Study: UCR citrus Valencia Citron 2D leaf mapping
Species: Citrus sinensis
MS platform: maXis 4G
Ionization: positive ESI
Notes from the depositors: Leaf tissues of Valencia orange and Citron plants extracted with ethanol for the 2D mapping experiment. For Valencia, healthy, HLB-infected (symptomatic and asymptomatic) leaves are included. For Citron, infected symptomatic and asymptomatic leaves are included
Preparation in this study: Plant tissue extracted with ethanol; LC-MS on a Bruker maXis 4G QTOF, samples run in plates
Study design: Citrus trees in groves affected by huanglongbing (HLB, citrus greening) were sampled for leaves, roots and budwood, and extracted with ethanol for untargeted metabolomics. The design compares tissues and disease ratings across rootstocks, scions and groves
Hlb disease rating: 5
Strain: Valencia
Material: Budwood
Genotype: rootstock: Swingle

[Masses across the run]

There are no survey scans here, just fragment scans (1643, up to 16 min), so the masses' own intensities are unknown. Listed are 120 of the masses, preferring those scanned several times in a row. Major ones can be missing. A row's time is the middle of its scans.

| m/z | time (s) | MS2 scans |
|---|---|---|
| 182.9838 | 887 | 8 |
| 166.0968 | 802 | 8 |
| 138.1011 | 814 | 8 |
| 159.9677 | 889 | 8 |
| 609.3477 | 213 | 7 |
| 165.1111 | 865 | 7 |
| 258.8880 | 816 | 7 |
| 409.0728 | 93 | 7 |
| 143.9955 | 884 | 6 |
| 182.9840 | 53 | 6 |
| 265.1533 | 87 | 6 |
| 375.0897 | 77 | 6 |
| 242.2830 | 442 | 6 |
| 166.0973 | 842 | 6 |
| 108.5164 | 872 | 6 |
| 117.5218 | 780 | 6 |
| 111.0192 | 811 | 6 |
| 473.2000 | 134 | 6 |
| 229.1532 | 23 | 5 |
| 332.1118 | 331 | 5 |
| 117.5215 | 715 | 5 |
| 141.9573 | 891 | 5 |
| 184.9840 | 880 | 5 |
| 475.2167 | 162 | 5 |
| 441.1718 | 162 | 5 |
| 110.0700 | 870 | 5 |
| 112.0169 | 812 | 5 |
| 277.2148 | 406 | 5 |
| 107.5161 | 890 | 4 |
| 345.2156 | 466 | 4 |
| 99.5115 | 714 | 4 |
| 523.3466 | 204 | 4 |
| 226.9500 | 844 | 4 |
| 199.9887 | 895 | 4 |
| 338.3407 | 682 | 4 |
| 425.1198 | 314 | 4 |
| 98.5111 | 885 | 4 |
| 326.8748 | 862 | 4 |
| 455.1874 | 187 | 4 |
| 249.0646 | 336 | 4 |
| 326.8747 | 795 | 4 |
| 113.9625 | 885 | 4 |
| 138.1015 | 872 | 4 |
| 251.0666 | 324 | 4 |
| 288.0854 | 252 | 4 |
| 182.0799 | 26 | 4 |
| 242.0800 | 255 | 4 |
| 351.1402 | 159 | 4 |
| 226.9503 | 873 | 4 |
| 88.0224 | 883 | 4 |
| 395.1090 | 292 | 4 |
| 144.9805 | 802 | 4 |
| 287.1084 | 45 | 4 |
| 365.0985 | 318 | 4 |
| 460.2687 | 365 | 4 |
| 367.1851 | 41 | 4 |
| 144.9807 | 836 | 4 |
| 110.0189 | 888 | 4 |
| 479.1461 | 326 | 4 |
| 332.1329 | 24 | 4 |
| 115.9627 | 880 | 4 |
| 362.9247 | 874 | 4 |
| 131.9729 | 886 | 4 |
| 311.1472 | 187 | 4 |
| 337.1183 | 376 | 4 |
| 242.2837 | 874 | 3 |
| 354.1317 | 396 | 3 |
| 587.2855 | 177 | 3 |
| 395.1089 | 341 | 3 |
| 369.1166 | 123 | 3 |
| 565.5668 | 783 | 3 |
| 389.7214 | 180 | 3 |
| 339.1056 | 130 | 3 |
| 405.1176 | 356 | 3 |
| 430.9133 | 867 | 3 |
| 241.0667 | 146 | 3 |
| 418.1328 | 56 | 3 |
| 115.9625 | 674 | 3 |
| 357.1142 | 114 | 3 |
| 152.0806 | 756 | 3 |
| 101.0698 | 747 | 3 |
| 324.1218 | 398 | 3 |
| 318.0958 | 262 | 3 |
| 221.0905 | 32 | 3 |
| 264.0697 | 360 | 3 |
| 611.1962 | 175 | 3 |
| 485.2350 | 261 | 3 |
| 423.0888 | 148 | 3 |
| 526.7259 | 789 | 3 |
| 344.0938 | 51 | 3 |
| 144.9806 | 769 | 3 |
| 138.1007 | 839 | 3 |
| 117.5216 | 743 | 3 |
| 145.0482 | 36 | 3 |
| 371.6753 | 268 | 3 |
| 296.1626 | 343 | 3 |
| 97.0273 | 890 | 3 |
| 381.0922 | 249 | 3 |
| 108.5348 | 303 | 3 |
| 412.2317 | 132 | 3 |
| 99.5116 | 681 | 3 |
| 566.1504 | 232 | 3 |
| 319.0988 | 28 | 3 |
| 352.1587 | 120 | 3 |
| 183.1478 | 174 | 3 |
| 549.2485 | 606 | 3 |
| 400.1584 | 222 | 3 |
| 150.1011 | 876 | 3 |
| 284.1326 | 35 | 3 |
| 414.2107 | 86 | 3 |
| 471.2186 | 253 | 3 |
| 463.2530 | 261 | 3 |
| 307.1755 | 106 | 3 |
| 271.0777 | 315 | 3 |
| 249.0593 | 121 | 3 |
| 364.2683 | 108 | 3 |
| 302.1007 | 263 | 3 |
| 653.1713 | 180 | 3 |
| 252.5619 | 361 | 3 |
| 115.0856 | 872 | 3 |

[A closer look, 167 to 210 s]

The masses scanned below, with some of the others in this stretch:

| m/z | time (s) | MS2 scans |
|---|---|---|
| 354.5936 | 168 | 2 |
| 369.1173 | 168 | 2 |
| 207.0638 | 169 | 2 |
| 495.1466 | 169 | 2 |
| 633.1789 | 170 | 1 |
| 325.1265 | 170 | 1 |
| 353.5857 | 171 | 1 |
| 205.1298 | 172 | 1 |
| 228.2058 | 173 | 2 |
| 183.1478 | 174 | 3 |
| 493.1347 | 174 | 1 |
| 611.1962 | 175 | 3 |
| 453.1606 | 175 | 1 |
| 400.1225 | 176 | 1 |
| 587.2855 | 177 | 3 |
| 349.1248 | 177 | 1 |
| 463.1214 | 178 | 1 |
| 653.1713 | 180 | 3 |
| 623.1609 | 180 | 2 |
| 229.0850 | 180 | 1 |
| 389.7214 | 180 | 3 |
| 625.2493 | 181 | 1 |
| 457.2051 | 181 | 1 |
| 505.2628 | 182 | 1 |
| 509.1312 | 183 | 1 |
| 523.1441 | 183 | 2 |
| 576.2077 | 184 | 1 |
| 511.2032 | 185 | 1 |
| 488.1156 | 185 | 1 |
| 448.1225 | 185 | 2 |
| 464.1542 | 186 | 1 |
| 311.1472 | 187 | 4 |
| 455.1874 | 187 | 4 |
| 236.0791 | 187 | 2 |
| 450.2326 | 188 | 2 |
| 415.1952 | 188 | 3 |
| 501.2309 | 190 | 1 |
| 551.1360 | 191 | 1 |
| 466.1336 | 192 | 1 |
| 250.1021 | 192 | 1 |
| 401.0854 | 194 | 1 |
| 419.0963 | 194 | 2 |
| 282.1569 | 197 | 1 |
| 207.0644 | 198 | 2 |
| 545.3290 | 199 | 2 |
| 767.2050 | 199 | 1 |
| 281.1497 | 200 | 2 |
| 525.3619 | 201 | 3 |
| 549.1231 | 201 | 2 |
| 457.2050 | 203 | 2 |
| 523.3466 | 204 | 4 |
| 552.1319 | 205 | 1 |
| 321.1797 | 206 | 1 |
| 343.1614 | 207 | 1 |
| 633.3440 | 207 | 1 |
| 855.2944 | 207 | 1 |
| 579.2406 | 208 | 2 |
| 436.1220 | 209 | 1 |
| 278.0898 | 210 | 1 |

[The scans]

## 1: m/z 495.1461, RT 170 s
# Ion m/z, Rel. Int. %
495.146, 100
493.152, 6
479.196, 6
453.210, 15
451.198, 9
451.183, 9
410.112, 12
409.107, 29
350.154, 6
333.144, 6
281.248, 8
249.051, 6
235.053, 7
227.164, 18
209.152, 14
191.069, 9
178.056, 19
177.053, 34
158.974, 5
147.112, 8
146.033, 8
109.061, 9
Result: Tentatively COc1cc(C=CC(=O)OCC2OC(OC(C)(C)C(=O)O)C(O)C(O)C2O)cc(OC)c1O or a related isomer (C21H28O12, [M+Na]+). Likely class: Cinnamic acids and derivatives. This scan alone may not settle the call.
Assigned peaks:
  109.061 C5H10NaO+
  177.053 C10H9O3+
  191.069 C11H11O3+
  209.152 C13H21O2+
  227.164 C13H23O3+
  495.146 C21H28NaO12+ (precursor)

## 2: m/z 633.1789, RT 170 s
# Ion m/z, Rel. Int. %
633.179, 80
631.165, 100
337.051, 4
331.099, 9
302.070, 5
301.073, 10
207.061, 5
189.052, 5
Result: Ion formula C28H34NaO15+; adduct and structure open. This scan alone may not settle the call.

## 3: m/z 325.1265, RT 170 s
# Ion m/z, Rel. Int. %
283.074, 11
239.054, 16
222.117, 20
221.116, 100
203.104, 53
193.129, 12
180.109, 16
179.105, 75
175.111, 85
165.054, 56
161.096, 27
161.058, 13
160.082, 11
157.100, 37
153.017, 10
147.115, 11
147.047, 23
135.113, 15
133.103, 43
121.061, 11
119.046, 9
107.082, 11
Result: Likely formula C16H20O7 ([M+H]+, ion C16H21O7+).
Assigned peaks:
  147.115 C11H15+ (loss of C5H6O7)
  153.017 C7H5O4+ (loss of C9H16O3)
  157.100 C12H13+ (loss of C4H8O7)
  161.058 C10H9O2+ (loss of C6H12O5)
  161.096 C11H13O+ (loss of C5H8O6)
  165.054 C9H9O3+ (loss of C7H12O4)
  175.111 C12H15O+ (loss of C4H6O6)
  179.105 C11H15O2+ (loss of C5H6O5)
  203.104 C13H15O2+ (loss of C3H6O5)
  221.116 C13H17O3+ (loss of C3H4O4)
  239.054 C11H11O6+ (loss of C5H10O)

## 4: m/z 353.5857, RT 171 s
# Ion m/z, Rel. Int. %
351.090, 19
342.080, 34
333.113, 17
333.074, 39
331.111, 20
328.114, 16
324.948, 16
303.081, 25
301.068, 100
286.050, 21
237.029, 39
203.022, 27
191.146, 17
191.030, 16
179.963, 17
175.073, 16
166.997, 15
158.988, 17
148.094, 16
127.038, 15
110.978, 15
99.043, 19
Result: Small ions: 148.094 C6H14NO3+.

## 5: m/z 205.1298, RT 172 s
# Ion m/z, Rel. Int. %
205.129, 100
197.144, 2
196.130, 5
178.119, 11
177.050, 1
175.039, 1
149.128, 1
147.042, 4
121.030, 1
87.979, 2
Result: Best ion formula, uncertain: C10H18N2NaO+. This scan alone may not settle the call.

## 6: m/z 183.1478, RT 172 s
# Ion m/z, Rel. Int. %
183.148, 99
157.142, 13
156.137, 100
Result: Likely formula C10H18N2O ([M+H]+, ion C10H19N2O+).
Assigned peaks:
  156.137 C9H18NO+ (loss of HCN)
  183.148 C10H19N2O+ (precursor)

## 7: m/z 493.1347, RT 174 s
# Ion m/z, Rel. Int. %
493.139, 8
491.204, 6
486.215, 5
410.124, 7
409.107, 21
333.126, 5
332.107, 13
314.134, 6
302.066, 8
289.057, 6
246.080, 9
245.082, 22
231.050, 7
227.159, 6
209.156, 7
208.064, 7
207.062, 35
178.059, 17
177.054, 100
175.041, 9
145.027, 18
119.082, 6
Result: Ion formula C23H25O12+; adduct and structure open. This scan alone may not settle the call.
Assigned peaks:
  145.027 C9H5O2+
  177.054 C10H9O3+
  207.062 C11H11O4+
  231.050 C9H11O7+
  245.082 C14H13O4+
  409.107 C19H21O10+ (loss of C4H4O2)

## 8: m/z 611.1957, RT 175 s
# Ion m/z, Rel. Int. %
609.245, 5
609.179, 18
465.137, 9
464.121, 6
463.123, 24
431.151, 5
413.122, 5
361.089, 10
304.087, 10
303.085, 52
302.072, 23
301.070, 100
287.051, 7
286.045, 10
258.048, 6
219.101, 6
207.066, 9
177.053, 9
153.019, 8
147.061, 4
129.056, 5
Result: [M+H]+ of C28H34O15; probably Hesperidin, COc1ccc(C2CC(=O)c3c(O)cc(OC4OC(COC5OC(C)C(O)C(O)C5O)C(O)C(O)C4O)cc3O2)cc1O or a near isomer. Likely class: Flavonoids.
Assigned peaks:
  153.019 C7H5O4+
  177.053 C10H9O3+
  219.101 C13H15O3+
  287.051 C15H11O6+
  301.070 C16H13O6+
  303.085 C16H15O6+
  361.089 C18H17O8+
  463.123 C22H23O11+ (loss of C6H12O4)
  465.137 C22H25O11+ (loss of C6H10O4)
Candidates for C28H34O15 [M+H]+, with the chance of each:
  Hesperidin, COc1ccc(C2CC(=O)c3c(O)cc(OC4OC(COC5OC(C)C(O)C(O)C5O)C(O)C(O)C4O)cc3O2)cc1O (0.34)
  Neohesperidin, COc1ccc(C2CC(=O)c3c(O)cc(OC4OC(CO)C(O)C(O)C4OC4OC(C)C(O)C(O)C4O)cc3O2)cc1O (0.04)
  Clematin, COc1cc(C2CC(=O)c3c(O)cc(OC4OC(COC5OC(C)C(O)C(O)C5O)C(O)C(O)C4O)cc3O2)ccc1O (0.04)
  COc1ccc(C=CC(=O)c2c(O)cc(OC3OC(CO)C(O)C(O)C3OC3OC(C)C(O)C(O)C3O)cc2O)cc1O (0.04)
  other (0.54)

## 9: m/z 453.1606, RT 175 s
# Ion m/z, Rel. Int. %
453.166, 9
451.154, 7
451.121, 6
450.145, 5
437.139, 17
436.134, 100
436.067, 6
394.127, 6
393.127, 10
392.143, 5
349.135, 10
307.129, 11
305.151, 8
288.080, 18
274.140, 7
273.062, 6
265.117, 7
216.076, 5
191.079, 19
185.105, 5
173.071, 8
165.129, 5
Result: Losses from the precursor: NH3 to 436.134. Formula candidates: C19H25N4O9+, score 0.53; C22H26N2NaO7+, score 0.32. Top candidate: [M+H]+ of C19H24N4O9. Assuming C19H25N4O9+: peaks explained: 436.134 C19H22N3O9+, 393.127 C18H21N2O8+, 392.143 C18H22N3O7+, 307.129 C15H19N2O5+, 305.151 C16H21N2O4+, 288.080 C10H14N3O7+, 265.117 C13H17N2O4+, 216.076 C11H10N3O2+, 191.079 C10H11N2O2+, 185.105 C12H13N2+, 173.071 C10H9N2O+.

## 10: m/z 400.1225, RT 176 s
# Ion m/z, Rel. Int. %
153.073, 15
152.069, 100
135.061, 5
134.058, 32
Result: Likely formula C17H21NO10 ([M+H]+, ion C17H22NO10+).
Assigned peaks:
  134.058 C8H8NO+
  152.069 C8H10NO2+
Candidates for C17H21NO10 [M+H]+, with the chance of each:
  CNc1ccccc1C(=O)OC1OC(COC(=O)CC(=O)O)C(O)C(O)C1O (in silico) (0.14)
  other (0.86)

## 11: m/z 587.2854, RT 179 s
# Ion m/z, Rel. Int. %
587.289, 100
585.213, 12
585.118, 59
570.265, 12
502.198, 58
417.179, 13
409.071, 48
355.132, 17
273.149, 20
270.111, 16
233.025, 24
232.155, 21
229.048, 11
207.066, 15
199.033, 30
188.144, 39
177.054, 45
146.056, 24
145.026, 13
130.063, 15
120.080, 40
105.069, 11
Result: Likely formula C33H38N4O6 ([M+H]+, ion C33H39N4O6+). This scan alone may not settle the call.
Assigned peaks:
  105.069 C8H9+
  120.080 C8H10N+
  130.063 C9H8N+
  177.054 C10H9O3+
  199.033 C7H7N2O5+
  232.155 C11H22NO4+
  270.111 C16H16NO3+
  355.132 C24H19O3+
  502.198 C28H28N3O6+ (loss of C5H11N)
  587.289 C33H39N4O6+ (precursor)

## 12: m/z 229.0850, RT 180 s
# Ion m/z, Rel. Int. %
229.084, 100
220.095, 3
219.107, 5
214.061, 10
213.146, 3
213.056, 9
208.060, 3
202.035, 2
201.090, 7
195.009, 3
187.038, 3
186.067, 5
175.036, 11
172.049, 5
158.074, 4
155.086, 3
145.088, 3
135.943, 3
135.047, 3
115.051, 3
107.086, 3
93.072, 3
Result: Best ion formula, uncertain: C14H13O3+. Possibly formed in the source.

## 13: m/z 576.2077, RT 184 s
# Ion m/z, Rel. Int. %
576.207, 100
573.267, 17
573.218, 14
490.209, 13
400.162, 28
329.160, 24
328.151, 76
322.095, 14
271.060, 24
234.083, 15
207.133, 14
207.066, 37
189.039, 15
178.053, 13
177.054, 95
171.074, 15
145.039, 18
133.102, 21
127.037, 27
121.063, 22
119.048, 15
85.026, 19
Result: Likely formula C28H33NO12 ([M+H]+, ion C28H34NO12+). This scan alone may not settle the call.
Assigned peaks:
  85.026 C4H5O2+
  119.048 C8H7O+
  121.063 C8H9O+
  127.037 C6H7O3+
  133.102 C10H13+
  177.054 C10H9O3+
  189.039 C7H9O6+
  271.060 C15H11O5+
  322.095 C8H20NO12+
  328.151 C19H22NO4+
  490.209 C25H32NO9+ (loss of C3H2O3)
  576.207 C28H34NO12+ (precursor)

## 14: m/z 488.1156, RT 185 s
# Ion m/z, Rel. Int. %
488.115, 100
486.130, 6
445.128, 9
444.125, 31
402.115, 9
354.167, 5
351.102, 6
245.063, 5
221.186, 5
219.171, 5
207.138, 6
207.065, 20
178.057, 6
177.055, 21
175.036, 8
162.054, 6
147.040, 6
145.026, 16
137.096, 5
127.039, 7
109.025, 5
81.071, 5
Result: Losses from the precursor: CO2 to 444.125, C3H2O3 to 402.115. Formula candidates: C21H23NNaO11+, score 0.16.

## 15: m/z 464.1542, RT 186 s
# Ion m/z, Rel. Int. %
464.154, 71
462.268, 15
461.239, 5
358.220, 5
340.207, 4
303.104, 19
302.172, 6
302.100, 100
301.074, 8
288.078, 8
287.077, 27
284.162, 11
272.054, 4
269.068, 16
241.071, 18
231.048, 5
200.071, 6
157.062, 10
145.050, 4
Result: Likely formula C22H25NO10 ([M+H]+, ion C22H26NO10+). Likely class: Quinolines and derivatives.
Assigned peaks:
  157.062 C11H9O+
  200.071 C12H10NO2+
  231.048 C9H11O7+
  241.071 C11H13O6+
  272.054 C14H10NO5+ (loss of C8H16O5)
  284.162 C18H22NO2+ (loss of C4H4O8)
  302.100 C16H16NO5+ (loss of C6H10O5)
  302.172 C18H24NO3+ (loss of C4H2O7)
  464.154 C22H26NO10+ (precursor)

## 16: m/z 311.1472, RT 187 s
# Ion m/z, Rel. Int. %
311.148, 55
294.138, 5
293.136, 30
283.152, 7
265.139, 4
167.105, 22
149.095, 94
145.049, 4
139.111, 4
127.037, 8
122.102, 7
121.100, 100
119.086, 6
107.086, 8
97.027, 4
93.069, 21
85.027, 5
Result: Ion formula C16H23O6+; adduct and structure open. Possibly formed in the source.
Assigned peaks:
  85.027 C4H5O2+
  93.069 C7H9+
  97.027 C5H5O2+
  107.086 C8H11+
  119.086 C9H11+ (loss of C7H12O6)
  121.100 C9H13+ (loss of C7H10O6)
  127.037 C6H7O3+ (loss of C10H16O3)
  139.111 C9H15O+ (loss of C7H8O5)
  145.049 C6H9O4+ (loss of C10H14O2)
  149.095 C10H13O+ (loss of C6H10O5)
  167.105 C10H15O2+ (loss of C6H8O4)
  265.139 C15H21O4+ (loss of CH2O2)
  283.152 C15H23O5+ (loss of CO)
  293.136 C16H21O5+ (loss of H2O)
  311.148 C16H23O6+ (precursor)

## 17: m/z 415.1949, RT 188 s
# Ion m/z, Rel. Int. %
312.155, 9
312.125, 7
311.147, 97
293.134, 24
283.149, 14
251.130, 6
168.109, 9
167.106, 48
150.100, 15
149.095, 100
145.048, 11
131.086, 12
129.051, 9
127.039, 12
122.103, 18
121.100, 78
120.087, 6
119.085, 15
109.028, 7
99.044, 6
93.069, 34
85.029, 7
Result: Ion formula C20H31O9+; adduct and structure open.
Assigned peaks:
  85.029 C4H5O2+
  93.069 C7H9+
  99.044 C5H7O2+
  109.028 C6H5O2+
  119.085 C9H11+
  121.100 C9H13+
  127.039 C6H7O3+
  131.086 C10H11+
  145.048 C6H9O4+
  149.095 C10H13O+
  167.106 C10H15O2+
  283.149 C15H23O5+ (loss of C5H8O4)
  293.134 C16H21O5+ (loss of C4H10O4)
  311.147 C16H23O6+ (loss of C4H8O3)

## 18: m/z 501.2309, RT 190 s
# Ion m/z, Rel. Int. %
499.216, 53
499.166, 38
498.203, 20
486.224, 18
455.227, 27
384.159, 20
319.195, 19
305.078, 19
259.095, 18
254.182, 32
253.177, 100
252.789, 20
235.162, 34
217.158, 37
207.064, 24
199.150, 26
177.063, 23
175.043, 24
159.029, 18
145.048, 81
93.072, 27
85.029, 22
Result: Best ion formula, uncertain: C24H37O11+.

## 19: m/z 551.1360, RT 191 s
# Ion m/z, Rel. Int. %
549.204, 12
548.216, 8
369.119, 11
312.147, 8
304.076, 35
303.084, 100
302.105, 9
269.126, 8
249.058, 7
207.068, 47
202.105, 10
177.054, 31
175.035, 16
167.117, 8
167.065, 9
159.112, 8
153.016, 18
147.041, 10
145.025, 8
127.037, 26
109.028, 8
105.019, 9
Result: Best ion formula, uncertain: C25H27O14+.
Assigned peaks:
  105.019 C3H5O4+
  109.028 C6H5O2+
  127.037 C6H7O3+
  147.041 C9H7O2+
  153.016 C7H5O4+
  177.054 C10H9O3+
  249.058 C9H13O8+
  303.084 C16H15O6+
  369.119 C17H21O9+ (loss of C8H6O5)
Candidates for C25H26O14 [M+H]+, with the chance of each:
  COc1cc(C2Oc3cc(O)cc(O)c3C=C2OC2OC(COC(=O)CC(=O)O)C(O)C(O)C2O)ccc1O (0.10)
  other (0.90)

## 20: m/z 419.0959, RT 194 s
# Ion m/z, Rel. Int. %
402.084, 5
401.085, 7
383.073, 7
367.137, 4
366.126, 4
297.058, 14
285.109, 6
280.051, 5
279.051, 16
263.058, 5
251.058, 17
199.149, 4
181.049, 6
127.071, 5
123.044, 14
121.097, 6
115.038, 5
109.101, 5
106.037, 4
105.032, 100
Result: Ion formula C20H19O10+; adduct and structure open. Likely class: Organooxygen compounds.
Assigned peaks:
  105.032 C7H5O+
  109.101 C8H13+
  115.038 C5H7O3+
  123.044 C7H7O2+
  181.049 C9H9O4+
  279.051 C13H11O7+ (loss of C7H8O3)
  285.109 C17H17O4+ (loss of C3H2O6)
  297.058 C13H13O8+ (loss of C7H6O2)
  383.073 C20H15O8+ (loss of 2 H2O)
  401.085 C20H17O9+ (loss of H2O)

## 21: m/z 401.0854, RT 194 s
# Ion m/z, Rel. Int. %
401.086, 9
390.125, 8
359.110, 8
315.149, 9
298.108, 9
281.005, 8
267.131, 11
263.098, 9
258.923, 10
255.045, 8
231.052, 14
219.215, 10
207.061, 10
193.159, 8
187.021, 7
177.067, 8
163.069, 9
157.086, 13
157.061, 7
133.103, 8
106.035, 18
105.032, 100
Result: Ion formula C20H17O9+; adduct and structure open. Another ion of the same compound would help confirm this.
Assigned peaks:
  105.032 C7H5O+
  177.067 C14H9+
  187.021 C7H7O6+
  401.086 C20H17O9+ (precursor)

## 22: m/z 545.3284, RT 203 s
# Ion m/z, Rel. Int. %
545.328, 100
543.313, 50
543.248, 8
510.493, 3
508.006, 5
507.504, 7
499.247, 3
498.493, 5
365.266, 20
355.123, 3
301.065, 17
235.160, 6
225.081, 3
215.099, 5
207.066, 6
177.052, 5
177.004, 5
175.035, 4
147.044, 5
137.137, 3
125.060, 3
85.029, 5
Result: Losses from the precursor: C6H12O6 to 365.266. Small ions: 85.029 C4H5O2+.

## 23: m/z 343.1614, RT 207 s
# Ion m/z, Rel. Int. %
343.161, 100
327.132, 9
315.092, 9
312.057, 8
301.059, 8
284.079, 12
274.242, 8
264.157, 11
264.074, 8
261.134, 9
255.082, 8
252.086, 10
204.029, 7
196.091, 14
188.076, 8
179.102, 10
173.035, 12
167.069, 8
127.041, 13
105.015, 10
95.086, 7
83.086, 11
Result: Likely formula C17H24N2O4 ([M+Na]+, ion C17H24N2NaO4+). Likely class: Carboxylic acids and derivatives. Another ion of the same compound would help confirm this.
Assigned peaks:
  83.086 C6H11+
  95.086 C7H11+
  167.069 C9H11O3+ (loss of C8H13N2NaO)
  196.091 C8H15NNaO3+ (loss of C9H9NO)
  204.029 C10H6NO4+
  327.132 C16H20N2NaO4+ (loss of CH4)
  343.161 C17H24N2NaO4+ (precursor)

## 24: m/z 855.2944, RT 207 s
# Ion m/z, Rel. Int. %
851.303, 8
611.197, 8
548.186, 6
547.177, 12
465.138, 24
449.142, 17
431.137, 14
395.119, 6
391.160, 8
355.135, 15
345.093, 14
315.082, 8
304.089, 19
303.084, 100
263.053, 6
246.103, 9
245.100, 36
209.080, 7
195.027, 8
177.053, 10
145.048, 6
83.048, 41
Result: Likely formula C39H50O21 ([M+H]+, ion C39H51O21+).
Assigned peaks:
  83.048 C5H7O+
  145.048 C6H9O4+
  177.053 C10H9O3+
  195.027 C9H7O5+
  209.080 C11H13O4+
  245.100 C11H17O6+
  263.053 C13H11O6+
  303.084 C16H15O6+
  315.082 C17H15O6+
  345.093 C18H17O7+
  355.135 C17H23O8+
  391.160 C17H27O10+
  395.119 C15H23O12+

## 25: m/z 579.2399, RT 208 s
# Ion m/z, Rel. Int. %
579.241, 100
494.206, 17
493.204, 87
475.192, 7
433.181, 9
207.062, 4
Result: Likely formula C27H40O12 ([M+Na]+, ion C27H40NaO12+). Another ion of the same compound would help confirm this.
Assigned peaks:
  433.181 C21H30NaO8+ (loss of C6H10O4)
  579.241 C27H40NaO12+ (precursor)

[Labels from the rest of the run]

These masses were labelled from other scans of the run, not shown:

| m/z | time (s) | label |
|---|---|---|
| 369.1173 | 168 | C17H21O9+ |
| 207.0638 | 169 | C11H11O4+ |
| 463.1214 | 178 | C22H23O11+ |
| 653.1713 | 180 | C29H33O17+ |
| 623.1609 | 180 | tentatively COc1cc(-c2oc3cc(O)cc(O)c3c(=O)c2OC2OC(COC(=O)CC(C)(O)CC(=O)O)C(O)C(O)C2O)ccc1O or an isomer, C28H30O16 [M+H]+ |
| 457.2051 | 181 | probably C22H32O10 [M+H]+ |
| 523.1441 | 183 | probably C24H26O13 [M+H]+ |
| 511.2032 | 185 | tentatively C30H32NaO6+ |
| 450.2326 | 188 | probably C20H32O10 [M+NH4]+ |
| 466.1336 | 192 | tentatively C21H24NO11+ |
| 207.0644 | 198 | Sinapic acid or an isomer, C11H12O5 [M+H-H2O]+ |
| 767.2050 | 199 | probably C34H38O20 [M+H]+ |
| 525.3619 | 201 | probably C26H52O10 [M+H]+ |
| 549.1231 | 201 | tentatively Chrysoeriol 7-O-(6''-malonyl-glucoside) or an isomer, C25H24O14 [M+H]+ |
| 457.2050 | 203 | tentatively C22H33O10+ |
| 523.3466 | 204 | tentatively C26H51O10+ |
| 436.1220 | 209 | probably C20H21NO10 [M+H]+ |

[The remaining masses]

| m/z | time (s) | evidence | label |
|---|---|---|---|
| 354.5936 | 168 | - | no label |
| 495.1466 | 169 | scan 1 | tentatively COc1cc(C=CC(=O)OCC2OC(OC(C)(C)C(=O)O)C(O)C(O)C2O)cc(OC)c1O or an isomer, C21H28O12 [M+Na]+ |
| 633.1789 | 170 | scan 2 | probably C28H34NaO15+ |
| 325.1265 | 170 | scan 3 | probably C16H20O7 [M+H]+ |
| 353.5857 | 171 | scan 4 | no label |
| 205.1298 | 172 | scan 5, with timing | probably [M+Na]+ of the molecule that gives 183.1478 (C10H18N2O) |
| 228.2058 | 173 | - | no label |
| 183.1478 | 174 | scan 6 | probably C10H18N2O [M+H]+ |
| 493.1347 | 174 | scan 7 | probably C23H25O12+ |
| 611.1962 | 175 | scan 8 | likely Hesperidin or an isomer, C28H34O15 [M+H]+ |
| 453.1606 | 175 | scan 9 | no label |
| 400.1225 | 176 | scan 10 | probably C17H21NO10 [M+H]+ |
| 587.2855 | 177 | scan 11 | probably C33H38N4O6 [M+H]+ |
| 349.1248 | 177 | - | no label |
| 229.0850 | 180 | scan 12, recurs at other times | tentatively C14H13O3+ (perhaps background, or a peak's tail) |
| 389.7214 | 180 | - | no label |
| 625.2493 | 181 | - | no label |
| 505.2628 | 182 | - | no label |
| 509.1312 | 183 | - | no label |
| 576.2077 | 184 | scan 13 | probably C28H33NO12 [M+H]+ |
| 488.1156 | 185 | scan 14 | no label |
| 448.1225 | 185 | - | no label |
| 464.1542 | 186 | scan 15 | probably C22H25NO10 [M+H]+ |
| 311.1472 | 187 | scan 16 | C16H23O6+ |
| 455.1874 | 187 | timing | probably [M+Na]+ of the molecule that gives 450.2326 (C20H32O10) |
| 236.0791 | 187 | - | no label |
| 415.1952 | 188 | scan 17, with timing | probably [M+H-H2O]+ of the molecule that gives 450.2326 (C20H32O10) |
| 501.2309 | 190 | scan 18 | tentatively C24H37O11+ |
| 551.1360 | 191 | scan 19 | tentatively C25H27O14+ |
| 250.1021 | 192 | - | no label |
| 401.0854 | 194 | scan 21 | probably C20H17O9+ |
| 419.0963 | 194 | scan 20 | C20H19O10+ |
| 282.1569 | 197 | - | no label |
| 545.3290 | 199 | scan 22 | no label |
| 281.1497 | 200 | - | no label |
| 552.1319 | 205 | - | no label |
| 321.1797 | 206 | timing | probably [M+H]+ of the molecule that gives 343.1614 (C17H24N2O4) |
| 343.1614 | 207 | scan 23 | probably C17H24N2O4 [M+Na]+ |
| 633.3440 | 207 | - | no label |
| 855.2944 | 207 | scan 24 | probably C39H50O21 [M+H]+ |
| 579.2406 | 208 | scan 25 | probably C27H40O12 [M+Na]+ |
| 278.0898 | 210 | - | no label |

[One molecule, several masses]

- At 174 s, 2 masses probably come from one molecule, C10H18N2O: 183.1478 [M+H]+ and 205.1298 [M+Na]+.
- At 188 s, 3 masses probably come from one molecule, C20H32O10: 450.2326 [M+NH4]+, 455.1874 [M+Na]+ and 415.1952 [M+H-H2O]+.
- At 207 s, 2 masses probably come from one molecule, C17H24N2O4: 343.1614 [M+Na]+ and 321.1797 [M+H]+.